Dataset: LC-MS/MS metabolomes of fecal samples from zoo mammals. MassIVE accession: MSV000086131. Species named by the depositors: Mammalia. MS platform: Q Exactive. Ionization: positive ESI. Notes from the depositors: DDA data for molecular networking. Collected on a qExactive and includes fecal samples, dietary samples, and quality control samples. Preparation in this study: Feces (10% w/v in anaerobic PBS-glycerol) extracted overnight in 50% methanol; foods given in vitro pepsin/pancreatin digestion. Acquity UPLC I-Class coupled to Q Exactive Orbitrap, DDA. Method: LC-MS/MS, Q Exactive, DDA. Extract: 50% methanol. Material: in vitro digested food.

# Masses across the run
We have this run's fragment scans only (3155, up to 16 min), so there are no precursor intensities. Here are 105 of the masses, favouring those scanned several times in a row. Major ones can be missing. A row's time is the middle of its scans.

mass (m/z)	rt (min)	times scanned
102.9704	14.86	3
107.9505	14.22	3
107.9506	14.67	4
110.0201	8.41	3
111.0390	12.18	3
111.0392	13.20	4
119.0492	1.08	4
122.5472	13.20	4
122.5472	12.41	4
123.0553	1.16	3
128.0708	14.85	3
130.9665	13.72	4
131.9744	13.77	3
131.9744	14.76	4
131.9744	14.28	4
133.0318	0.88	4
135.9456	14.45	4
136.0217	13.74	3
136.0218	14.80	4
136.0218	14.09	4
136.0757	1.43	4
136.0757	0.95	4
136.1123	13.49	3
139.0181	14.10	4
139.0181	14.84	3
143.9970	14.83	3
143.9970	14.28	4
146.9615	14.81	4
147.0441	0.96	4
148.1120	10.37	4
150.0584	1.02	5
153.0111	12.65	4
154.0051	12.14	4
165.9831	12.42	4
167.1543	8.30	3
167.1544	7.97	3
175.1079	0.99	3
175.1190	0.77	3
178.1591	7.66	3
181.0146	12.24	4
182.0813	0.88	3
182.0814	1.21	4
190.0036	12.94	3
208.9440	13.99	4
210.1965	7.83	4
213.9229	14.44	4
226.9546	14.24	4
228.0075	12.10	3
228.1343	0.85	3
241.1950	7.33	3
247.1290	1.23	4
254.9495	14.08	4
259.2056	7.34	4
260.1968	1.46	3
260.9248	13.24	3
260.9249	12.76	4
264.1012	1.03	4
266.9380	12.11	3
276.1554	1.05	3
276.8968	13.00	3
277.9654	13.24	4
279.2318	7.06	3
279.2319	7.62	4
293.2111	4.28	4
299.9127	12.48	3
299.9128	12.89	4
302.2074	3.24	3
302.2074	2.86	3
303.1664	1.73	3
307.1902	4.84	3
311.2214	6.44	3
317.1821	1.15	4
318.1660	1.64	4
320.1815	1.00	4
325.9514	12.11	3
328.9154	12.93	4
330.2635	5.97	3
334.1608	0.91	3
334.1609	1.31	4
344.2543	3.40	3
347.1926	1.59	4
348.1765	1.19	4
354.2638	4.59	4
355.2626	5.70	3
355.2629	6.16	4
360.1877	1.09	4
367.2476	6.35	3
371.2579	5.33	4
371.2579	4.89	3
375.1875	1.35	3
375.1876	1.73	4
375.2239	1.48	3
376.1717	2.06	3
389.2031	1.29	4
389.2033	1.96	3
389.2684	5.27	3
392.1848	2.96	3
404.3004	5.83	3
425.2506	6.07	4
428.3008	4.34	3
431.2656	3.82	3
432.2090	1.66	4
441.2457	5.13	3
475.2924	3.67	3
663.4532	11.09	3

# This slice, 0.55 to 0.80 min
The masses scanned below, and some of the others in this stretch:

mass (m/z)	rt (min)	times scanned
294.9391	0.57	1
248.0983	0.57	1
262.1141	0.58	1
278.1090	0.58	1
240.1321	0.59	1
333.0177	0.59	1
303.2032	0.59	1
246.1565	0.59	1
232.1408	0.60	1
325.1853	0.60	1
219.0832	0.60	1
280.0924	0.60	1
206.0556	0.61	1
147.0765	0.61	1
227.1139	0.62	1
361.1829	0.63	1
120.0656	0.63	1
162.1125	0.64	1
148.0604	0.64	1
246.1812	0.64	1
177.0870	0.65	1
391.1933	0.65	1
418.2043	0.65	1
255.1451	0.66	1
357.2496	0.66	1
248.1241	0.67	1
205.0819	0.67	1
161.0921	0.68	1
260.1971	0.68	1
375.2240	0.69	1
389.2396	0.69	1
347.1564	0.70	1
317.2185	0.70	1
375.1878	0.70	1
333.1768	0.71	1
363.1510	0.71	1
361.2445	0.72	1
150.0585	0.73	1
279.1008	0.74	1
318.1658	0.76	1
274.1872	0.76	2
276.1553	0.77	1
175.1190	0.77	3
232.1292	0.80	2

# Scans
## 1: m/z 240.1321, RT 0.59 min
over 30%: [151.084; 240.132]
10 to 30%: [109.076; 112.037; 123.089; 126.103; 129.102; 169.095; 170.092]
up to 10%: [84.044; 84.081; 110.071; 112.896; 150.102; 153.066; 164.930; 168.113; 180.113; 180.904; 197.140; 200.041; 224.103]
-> Tentatively Ala-Lys, CC(N)C(=O)NC(CCCCN)C(=O)O or a related isomer (C9H19N3O3, [M+Na]+). Estimated probability 0.63. Likely class: Carboxylic acids and derivatives. Another ion of the same compound would help confirm this.
Peak formulas, by exact mass:
- 84.044 C4H6NO+
- 84.081 C5H10N+
- 109.076 C6H9N2+
- 110.071 C5H8N3+
- 112.037 C3H7NNaO2+
- 123.089 C5H12N2Na+
- 126.103 C6H12N3+
- 129.102 C6H13N2O+
- 150.102 C8H12N3+
- 151.084 C6H12N2NaO+
- 153.066 C7H9N2O2+
- 168.113 C8H14N3O+
- 169.095 C6H14N2NaO2+
- 170.092 C7H12N3O2+
- 180.113 C9H14N3O+
- 240.132 C9H19N3NaO3+ precursor

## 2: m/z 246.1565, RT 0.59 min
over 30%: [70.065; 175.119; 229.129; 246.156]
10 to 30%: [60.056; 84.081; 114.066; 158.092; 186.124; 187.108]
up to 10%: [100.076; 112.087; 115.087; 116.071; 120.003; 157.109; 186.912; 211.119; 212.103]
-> Level 3: related to the [M+H]+ ion of 2-(2-amino-5-carbamimidamidopentanamido)-3-methylpentanoic acid, CCC(C)C(NC(=O)C(N)CCCN=C(N)N)C(=O)O, with -C3H6 (-42.0470 Da). Ion C9H20N5O3+, neutral C9H19N5O3. Treat the relationship as a lead only.
Peak formulas, by exact mass:
- 70.065 C4H8N+
- 84.081 C5H10N+
- 112.087 C5H10N3+
- 114.066 C4H8N3O+
- 115.087 C5H11N2O+
- 116.071 C5H10NO2+
- 157.109 C6H13N4O+
- 158.092 C6H12N3O2+
- 175.119 C6H15N4O2+
- 186.124 C8H16N3O2+
- 187.108 C8H15N2O3+
- 211.119 C9H15N4O2+
- 229.129 C9H17N4O3+
- 246.156 C9H20N5O3+ precursor

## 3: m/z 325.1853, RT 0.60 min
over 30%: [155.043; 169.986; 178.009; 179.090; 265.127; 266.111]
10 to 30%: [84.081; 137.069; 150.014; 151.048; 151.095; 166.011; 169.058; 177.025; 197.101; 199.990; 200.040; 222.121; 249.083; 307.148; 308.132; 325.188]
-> Fragments with one fitting formula: 84.081 C5H10N+. Commonly read as 84.081 (lysine or pipecolate immonium), though other structures fit. No formula scored well. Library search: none.

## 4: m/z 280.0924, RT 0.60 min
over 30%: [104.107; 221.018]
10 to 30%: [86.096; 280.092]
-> [M+Na]+ of C8H20NO6P: Glycero-3-phosphocholine, C[N+](C)(C)CCOP(=O)([O-])OCC(O)CO. Estimated probability 0.98. Likely class: Glycerophospholipids.
Ranked candidates for C8H20NO6P [M+Na]+:
- Glycero-3-phosphocholine, C[N+](C)(C)CCOP(=O)([O-])OCC(O)CO (98%)
- something else (2%)
Peak formulas, by exact mass:
- 86.096 C5H12N+
- 104.107 C5H14NO+ choline
- 221.018 C5H11NaO6P+
- 280.092 C8H20NNaO6P+ precursor

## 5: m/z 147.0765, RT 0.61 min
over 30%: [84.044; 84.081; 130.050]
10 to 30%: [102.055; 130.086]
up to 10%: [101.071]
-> [M+H]+ of Glutamine (C5H10N2O3); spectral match. N=C(O)CCC(N)C(=O)O. Compound class: Organic acids and derivatives > Carboxylic acids and derivatives.
Peak formulas, by exact mass:
- 84.044 C4H6NO+
- 101.071 C4H9N2O+
- 102.055 C4H8NO2+
- 130.050 C5H8NO3+

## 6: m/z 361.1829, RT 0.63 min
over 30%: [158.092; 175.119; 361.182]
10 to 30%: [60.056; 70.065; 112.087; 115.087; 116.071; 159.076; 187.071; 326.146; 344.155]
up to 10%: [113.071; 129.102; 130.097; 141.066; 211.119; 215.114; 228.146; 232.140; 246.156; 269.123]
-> Likely formula C13H24N6O6 ([M+H]+, ion C13H25N6O6+). Estimated probability 0.94.
Peak formulas, by exact mass:
- 70.065 C4H8N+
- 112.087 C5H10N3+
- 113.071 C5H9N2O+
- 115.087 C5H11N2O+
- 116.071 C5H10NO2+
- 129.102 C6H13N2O+
- 130.097 C5H12N3O+
- 141.066 C6H9N2O2+
- 158.092 C6H12N3O2+
- 159.076 C6H11N2O3+
- 175.119 C6H15N4O2+
- 187.071 C7H11N2O4+
- 215.114 C8H15N4O3+
- 228.146 C9H18N5O2+
- 232.140 C8H18N5O3+
- 246.156 C9H20N5O3+
- 326.146 C13H20N5O5+
- 344.155 C13H22N5O6+
- 361.182 C13H25N6O6+ precursor

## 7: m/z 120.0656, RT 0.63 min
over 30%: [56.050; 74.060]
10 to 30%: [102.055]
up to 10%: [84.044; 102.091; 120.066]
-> The ion is C4H10NO3+. Estimated probability 1.00. Likely class: Carboxylic acids and derivatives.
Peak formulas, by exact mass:
- 56.050 C3H6N+
- 74.060 C3H8NO+
- 84.044 C4H6NO+
- 102.055 C4H8NO2+
- 120.066 C4H10NO3+ precursor

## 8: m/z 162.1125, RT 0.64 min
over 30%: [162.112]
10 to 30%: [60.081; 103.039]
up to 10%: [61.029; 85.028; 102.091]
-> The ion is C7H16NO3+. Estimated probability 1.00.
Peak formulas, by exact mass:
- 60.081 C3H10N+
- 61.029 C2H5O2+
- 85.028 C4H5O2+
- 102.091 C5H12NO+
- 103.039 C4H7O3+
- 162.112 C7H16NO3+ precursor

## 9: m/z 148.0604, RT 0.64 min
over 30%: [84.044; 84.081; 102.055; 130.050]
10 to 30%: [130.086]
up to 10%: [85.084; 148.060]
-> Putatively glutamic acid (C5H9NO4, [M+H]+): NC(CCC(=O)O)C(=O)O. Belongs to Carboxylic acids and derivatives.
Peak formulas, by exact mass:
- 84.044 C4H6NO+
- 102.055 C4H8NO2+
- 130.050 C5H8NO3+
- 148.060 C5H10NO4+ precursor

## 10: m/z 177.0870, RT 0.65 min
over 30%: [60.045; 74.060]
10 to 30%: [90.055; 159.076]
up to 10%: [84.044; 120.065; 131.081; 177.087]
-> The ion is C6H13N2O4+. Estimated probability 1.00. Likely class: Carboxylic acids and derivatives.
Peak formulas, by exact mass:
- 60.045 C2H6NO+
- 74.060 C3H8NO+
- 84.044 C4H6NO+
- 90.055 C3H8NO2+
- 120.065 C4H10NO3+
- 131.081 C5H11N2O2+
- 159.076 C6H11N2O3+
- 177.087 C6H13N2O4+ precursor

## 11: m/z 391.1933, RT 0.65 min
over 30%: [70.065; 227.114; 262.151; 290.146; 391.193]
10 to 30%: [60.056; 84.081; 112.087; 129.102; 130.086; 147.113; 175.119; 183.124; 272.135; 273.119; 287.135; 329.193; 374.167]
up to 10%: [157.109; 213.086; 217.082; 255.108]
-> Likely formula C14H26N6O7 ([M+H]+, ion C14H27N6O7+). Estimated probability 0.99. Likely class: Polypeptides.
Ranked candidates for C14H26N6O7 [M+H]+:
- Arg-Asp-Thr, CC(O)C(NC(=O)C(CC(=O)O)NC(=O)C(N)CCCN=C(N)N)C(=O)O (48%)
- something else (52%)
Peak formulas, by exact mass:
- 70.065 C4H8N+
- 84.081 C5H10N+
- 112.087 C5H10N3+
- 129.102 C6H13N2O+
- 130.086 C6H12NO2+
- 147.113 C6H15N2O2+
- 157.109 C6H13N4O+
- 175.119 C6H15N4O2+
- 183.124 C8H15N4O+
- 213.086 C9H13N2O4+
- 217.082 C8H13N2O5+
- 227.114 C9H15N4O3+
- 255.108 C10H15N4O4+
- 262.151 C9H20N5O4+
- 272.135 C10H18N5O4+
- 273.119 C10H17N4O5+
- 287.135 C11H19N4O5+
- 290.146 C10H20N5O5+
- 329.193 C13H25N6O4+
- 374.167 C14H24N5O7+
- 391.193 C14H27N6O7+ precursor

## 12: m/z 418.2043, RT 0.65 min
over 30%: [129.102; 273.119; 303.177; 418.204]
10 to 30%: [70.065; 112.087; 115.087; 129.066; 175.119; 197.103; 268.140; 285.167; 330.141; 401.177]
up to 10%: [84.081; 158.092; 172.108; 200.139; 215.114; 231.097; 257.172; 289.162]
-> Likely formula C15H27N7O7 ([M+H]+, ion C15H28N7O7+). Estimated probability 0.99. Likely class: Polypeptides.
Ranked candidates for C15H27N7O7 [M+H]+:
- CC(N)C(=O)NCC(=O)NC(CCCNC(=N)N)C(=O)NC(CC(=O)O)C(=O)O (in silico) (12%)
- something else (88%)
Peak formulas, by exact mass:
- 70.065 C4H8N+
- 84.081 C5H10N+
- 112.087 C5H10N3+
- 115.087 C5H11N2O+
- 129.066 C5H9N2O2+
- 129.102 C6H13N2O+
- 158.092 C6H12N3O2+
- 172.108 C7H14N3O2+
- 175.119 C6H15N4O2+
- 197.103 C8H13N4O2+
- 200.139 C9H18N3O2+
- 215.114 C8H15N4O3+
- 231.097 C9H15N2O5+
- 257.172 C10H21N6O2+
- 268.140 C11H18N5O3+
- 273.119 C10H17N4O5+
- 289.162 C10H21N6O4+
- 303.177 C11H23N6O4+
- 330.141 C12H20N5O6+
- 401.177 C15H25N6O7+
- 418.204 C15H28N7O7+ precursor

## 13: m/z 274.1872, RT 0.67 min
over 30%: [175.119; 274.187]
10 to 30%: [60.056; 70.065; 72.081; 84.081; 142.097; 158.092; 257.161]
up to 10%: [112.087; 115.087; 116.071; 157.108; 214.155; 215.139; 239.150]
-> The ion is C11H24N5O3+. Estimated probability 1.00. Likely class: Carboxylic acids and derivatives.
Peak formulas, by exact mass:
- 70.065 C4H8N+
- 72.081 C4H10N+
- 84.081 C5H10N+
- 112.087 C5H10N3+
- 115.087 C5H11N2O+
- 116.071 C5H10NO2+
- 142.097 C6H12N3O+
- 157.108 C6H13N4O+
- 158.092 C6H12N3O2+
- 175.119 C6H15N4O2+
- 214.155 C10H20N3O2+
- 215.139 C10H19N2O3+
- 239.150 C11H19N4O2+
- 257.161 C11H21N4O3+
- 274.187 C11H24N5O3+ precursor

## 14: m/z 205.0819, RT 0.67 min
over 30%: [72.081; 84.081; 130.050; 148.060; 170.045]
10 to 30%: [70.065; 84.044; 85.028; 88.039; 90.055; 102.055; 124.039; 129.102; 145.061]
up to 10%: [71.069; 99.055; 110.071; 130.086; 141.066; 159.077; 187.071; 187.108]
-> Tentatively glycyl-glutamate, NCC(=O)NC(CCC(=O)O)C(=O)O or a related isomer (C7H12N2O5, [M+H]+). Estimated probability 0.68. Likely class: Carboxylic acids and derivatives.
Peak formulas, by exact mass:
- 70.065 C4H8N+
- 72.081 C4H10N+
- 84.044 C4H6NO+
- 84.081 C5H10N+
- 85.028 C4H5O2+
- 88.039 C3H6NO2+
- 90.055 C3H8NO2+
- 99.055 C4H7N2O+
- 102.055 C4H8NO2+
- 124.039 C6H6NO2+
- 130.050 C5H8NO3+
- 130.086 C6H12NO2+
- 141.066 C6H9N2O2+
- 145.061 C5H9N2O3+
- 148.060 C5H10NO4+
- 159.077 C6H11N2O3+
- 170.045 C7H8NO4+
- 187.071 C7H11N2O4+

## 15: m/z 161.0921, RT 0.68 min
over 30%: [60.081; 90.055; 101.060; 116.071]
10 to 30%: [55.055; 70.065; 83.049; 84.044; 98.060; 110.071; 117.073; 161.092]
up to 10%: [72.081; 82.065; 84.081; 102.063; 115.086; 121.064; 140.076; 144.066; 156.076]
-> Likely formula C6H12N2O3 ([M+H]+, ion C6H13N2O3+). Estimated probability 0.88. Likely class: Carboxylic acids and derivatives.
Ranked candidates for C6H12N2O3 [M+H]+:
- alanyl-L-alanine, CC(N)C(=O)NC(C)C(=O)O (6%)
- beta-Ala-Ala, CC(NC(=O)CCN)C(=O)O (5%)
- something else (89%)
Peak formulas, by exact mass:
- 55.055 C4H7+
- 60.081 C3H10N+
- 70.065 C4H8N+
- 72.081 C4H10N+
- 82.065 C5H8N+
- 83.049 C5H7O+
- 84.044 C4H6NO+
- 84.081 C5H10N+
- 90.055 C3H8NO2+
- 98.060 C5H8NO+
- 101.060 C5H9O2+
- 115.086 C5H11N2O+
- 116.071 C5H10NO2+
- 144.066 C6H10NO3+
- 161.092 C6H13N2O3+ precursor

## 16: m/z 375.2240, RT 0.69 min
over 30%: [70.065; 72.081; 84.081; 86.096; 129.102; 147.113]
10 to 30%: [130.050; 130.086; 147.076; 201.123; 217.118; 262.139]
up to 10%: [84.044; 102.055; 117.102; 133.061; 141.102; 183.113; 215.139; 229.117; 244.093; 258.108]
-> Likely formula C16H30N4O6 ([M+H]+, ion C16H31N4O6+). Estimated probability 0.88. Likely class: Polypeptides.
Ranked candidates for C16H30N4O6 [M+H]+:
- aspartylleucyllysine, CC(C)CC(NC(=O)C(N)CC(=O)O)C(=O)NC(CCCCN)C(=O)O (27%)
- aspartylisoleucyllysine, CCC(C)C(NC(=O)C(N)CC(=O)O)C(=O)NC(CCCCN)C(=O)O (6%)
- leucylaspartyllysine, CC(C)CC(N)C(=O)NC(CC(=O)O)C(=O)NC(CCCCN)C(=O)O (4%)
- something else (63%)
Peak formulas, by exact mass:
- 70.065 C4H8N+
- 72.081 C4H10N+
- 84.044 C4H6NO+
- 84.081 C5H10N+
- 86.096 C5H12N+
- 102.055 C4H8NO2+
- 117.102 C5H13N2O+
- 129.102 C6H13N2O+
- 130.050 C5H8NO3+
- 130.086 C6H12NO2+
- 133.061 C4H9N2O3+
- 141.102 C7H13N2O+
- 147.076 C5H11N2O3+
- 147.113 C6H15N2O2+
- 183.113 C9H15N2O2+
- 201.123 C9H17N2O3+
- 215.139 C10H19N2O3+
- 217.118 C9H17N2O4+
- 229.117 C10H17N2O4+
- 244.093 C9H14N3O5+
- 258.108 C10H16N3O5+
- 262.139 C10H20N3O5+

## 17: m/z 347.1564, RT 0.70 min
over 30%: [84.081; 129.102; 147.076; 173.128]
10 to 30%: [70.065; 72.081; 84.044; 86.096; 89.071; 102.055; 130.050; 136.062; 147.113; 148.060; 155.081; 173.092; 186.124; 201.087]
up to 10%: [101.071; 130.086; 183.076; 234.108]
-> Tentatively Ala-Glu-Gln, CC(N)C(=O)NC(CCC(=O)O)C(=O)NC(CCC(N)=O)C(=O)O or a related isomer (C13H22N4O7, [M+H]+). Estimated probability 0.50.
Ranked candidates for C13H22N4O7 [M+H]+:
- Ala-Glu-Gln, CC(N)C(=O)NC(CCC(=O)O)C(=O)NC(CCC(N)=O)C(=O)O (10%)
- something else (90%)
Peak formulas, by exact mass:
- 70.065 C4H8N+
- 72.081 C4H10N+
- 84.044 C4H6NO+
- 84.081 C5H10N+
- 86.096 C5H12N+
- 89.071 C3H9N2O+
- 101.071 C4H9N2O+
- 102.055 C4H8NO2+
- 129.102 C6H13N2O+
- 130.050 C5H8NO3+
- 130.086 C6H12NO2+
- 147.076 C5H11N2O3+
- 147.113 C6H15N2O2+
- 148.060 C5H10NO4+
- 155.081 C7H11N2O2+
- 173.092 C7H13N2O3+
- 173.128 C8H17N2O2+
- 183.076 C8H11N2O3+
- 186.124 C8H16N3O2+
- 201.087 C8H13N2O4+
- 234.108 C8H16N3O5+

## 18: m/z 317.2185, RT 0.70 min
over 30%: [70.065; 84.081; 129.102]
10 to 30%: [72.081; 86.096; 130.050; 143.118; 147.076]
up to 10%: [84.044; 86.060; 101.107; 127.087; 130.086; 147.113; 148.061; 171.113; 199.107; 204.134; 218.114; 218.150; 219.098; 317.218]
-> Likely formula C14H28N4O4 ([M+H]+, ion C14H29N4O4+). Estimated probability 0.96. Likely class: Polypeptides.
Ranked candidates for C14H28N4O4 [M+H]+:
- leucylglycyllysine, CC(C)CC(N)C(=O)NCC(=O)NC(CCCCN)C(=O)O (15%)
- isoleucylglycyllysine, CCC(C)C(N)C(=O)NCC(=O)NC(CCCCN)C(=O)O (6%)
- something else (79%)
Peak formulas, by exact mass:
- 70.065 C4H8N+
- 72.081 C4H10N+
- 84.044 C4H6NO+
- 84.081 C5H10N+
- 86.060 C4H8NO+
- 86.096 C5H12N+
- 101.107 C5H13N2+
- 127.087 C6H11N2O+
- 129.102 C6H13N2O+
- 130.050 C5H8NO3+
- 130.086 C6H12NO2+
- 143.118 C7H15N2O+
- 147.076 C5H11N2O3+
- 147.113 C6H15N2O2+
- 148.061 C5H10NO4+
- 171.113 C8H15N2O2+
- 199.107 C9H15N2O3+
- 204.134 C8H18N3O3+
- 218.114 C8H16N3O4+
- 218.150 C9H20N3O3+
- 317.218 C14H29N4O4+ precursor

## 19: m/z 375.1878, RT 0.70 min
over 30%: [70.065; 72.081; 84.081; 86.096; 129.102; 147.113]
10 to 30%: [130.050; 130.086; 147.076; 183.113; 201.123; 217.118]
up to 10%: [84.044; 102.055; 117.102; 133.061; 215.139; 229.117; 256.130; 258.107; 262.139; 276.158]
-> Likely formula C15H26N4O7 ([M+H]+, ion C15H27N4O7+). Estimated probability 0.96. Likely class: Polypeptides.
Peak formulas, by exact mass:
- 70.065 C4H8N+
- 72.081 C4H10N+
- 84.044 C4H6NO+
- 84.081 C5H10N+
- 86.096 C5H12N+
- 102.055 C4H8NO2+
- 117.102 C5H13N2O+
- 129.102 C6H13N2O+
- 130.050 C5H8NO3+
- 130.086 C6H12NO2+
- 133.061 C4H9N2O3+
- 147.076 C5H11N2O3+
- 147.113 C6H15N2O2+
- 183.113 C9H15N2O2+
- 201.123 C9H17N2O3+
- 215.139 C10H19N2O3+
- 217.118 C9H17N2O4+
- 229.117 C10H17N2O4+
- 256.130 C11H18N3O4+

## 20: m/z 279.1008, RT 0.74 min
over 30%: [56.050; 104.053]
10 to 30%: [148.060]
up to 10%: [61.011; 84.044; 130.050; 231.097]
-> Likely formula C10H18N2O5S ([M+H]+, ion C10H19N2O5S+). Estimated probability 0.97. Likely class: Carboxylic acids and derivatives.
Ranked candidates for C10H18N2O5S [M+H]+:
- Met-Glu, CSCCC(N)C(=O)NC(CCC(=O)O)C(=O)O (59%)
- something else (41%)
Peak formulas, by exact mass:
- 56.050 C3H6N+
- 61.011 C2H5S+
- 84.044 C4H6NO+
- 104.053 C4H10NS+
- 130.050 C5H8NO3+
- 148.060 C5H10NO4+
- 231.097 C9H15N2O5+

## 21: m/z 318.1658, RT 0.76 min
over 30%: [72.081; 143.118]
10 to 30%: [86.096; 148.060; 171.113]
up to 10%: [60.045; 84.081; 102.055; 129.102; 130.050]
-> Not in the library, but it fragments like Leu-Glu (CC(C)CC(N)C(=O)NC(CCC(=O)O)C(=O)O) offset by +57.0215 = +C2H3NO. Ion C13H24N3O6+, neutral C13H23N3O6. The formula is firmer than the structure.
Peak formulas, by exact mass:
- 60.045 C2H6NO+
- 72.081 C4H10N+
- 84.081 C5H10N+
- 86.096 C5H12N+
- 102.055 C4H8NO2+
- 129.102 C6H13N2O+
- 130.050 C5H8NO3+
- 143.118 C7H15N2O+
- 148.060 C5H10NO4+
- 171.113 C8H15N2O2+

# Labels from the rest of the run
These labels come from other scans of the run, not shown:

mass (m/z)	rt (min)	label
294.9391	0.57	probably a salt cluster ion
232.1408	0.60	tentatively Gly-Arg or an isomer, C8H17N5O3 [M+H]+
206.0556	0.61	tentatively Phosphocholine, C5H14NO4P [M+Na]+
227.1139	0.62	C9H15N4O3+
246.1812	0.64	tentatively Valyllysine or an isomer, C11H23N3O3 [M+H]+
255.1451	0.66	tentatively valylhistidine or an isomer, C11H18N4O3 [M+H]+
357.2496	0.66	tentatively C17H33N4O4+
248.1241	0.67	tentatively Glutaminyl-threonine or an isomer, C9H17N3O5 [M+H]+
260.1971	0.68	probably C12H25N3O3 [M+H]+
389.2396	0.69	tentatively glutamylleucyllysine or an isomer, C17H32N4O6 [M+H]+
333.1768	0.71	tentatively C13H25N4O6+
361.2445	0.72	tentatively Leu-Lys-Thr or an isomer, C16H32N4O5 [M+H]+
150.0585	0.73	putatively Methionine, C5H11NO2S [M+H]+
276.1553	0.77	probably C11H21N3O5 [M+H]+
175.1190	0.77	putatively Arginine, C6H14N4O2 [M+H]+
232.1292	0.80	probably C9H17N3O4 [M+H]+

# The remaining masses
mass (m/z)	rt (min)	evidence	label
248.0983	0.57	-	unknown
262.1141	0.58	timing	probably [M+2Na-H]+ of the molecule that gives 240.1321 (tentatively Ala-Lys or an isomer)
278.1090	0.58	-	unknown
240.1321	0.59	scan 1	tentatively Ala-Lys or an isomer, C9H19N3O3 [M+Na]+
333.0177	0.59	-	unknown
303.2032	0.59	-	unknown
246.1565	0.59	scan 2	probably C9H19N5O3 [M+H]+
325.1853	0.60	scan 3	unknown
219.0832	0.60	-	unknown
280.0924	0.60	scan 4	Glycero-3-phosphocholine, C8H20NO6P [M+Na]+
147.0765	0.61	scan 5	putatively Glutamine, C5H10N2O3 [M+H]+
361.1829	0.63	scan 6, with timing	probably C13H24N6O6 [M+H]+, though it may just be [M+2Na-H]+ of the molecule that gives 317.2185 (C14H28N4O4)
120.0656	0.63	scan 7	C4H10NO3+
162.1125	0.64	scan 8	C7H16NO3+
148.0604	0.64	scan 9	putatively glutamic acid, C5H9NO4 [M+H]+
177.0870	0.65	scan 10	C6H13N2O4+
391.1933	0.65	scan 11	probably C14H26N6O7 [M+H]+
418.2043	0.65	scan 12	probably C15H27N7O7 [M+H]+
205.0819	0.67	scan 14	tentatively glycyl-glutamate or an isomer, C7H12N2O5 [M+H]+
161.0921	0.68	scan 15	probably C6H12N2O3 [M+H]+
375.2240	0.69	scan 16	probably C16H30N4O6 [M+H]+
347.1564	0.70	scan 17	tentatively Ala-Glu-Gln or an isomer, C13H22N4O7 [M+H]+
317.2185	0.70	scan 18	probably C14H28N4O4 [M+H]+
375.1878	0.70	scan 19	probably C15H26N4O7 [M+H]+
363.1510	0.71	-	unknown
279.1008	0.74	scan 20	probably C10H18N2O5S [M+H]+
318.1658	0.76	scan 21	C13H24N3O6+
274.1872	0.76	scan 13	C11H24N5O3+

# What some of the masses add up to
- At 0.59 min, 2 masses probably come from one molecule, tentatively Ala-Lys or an isomer (C9H19N3O3): 240.1321 [M+Na]+ and 262.1141 [M+2Na-H]+.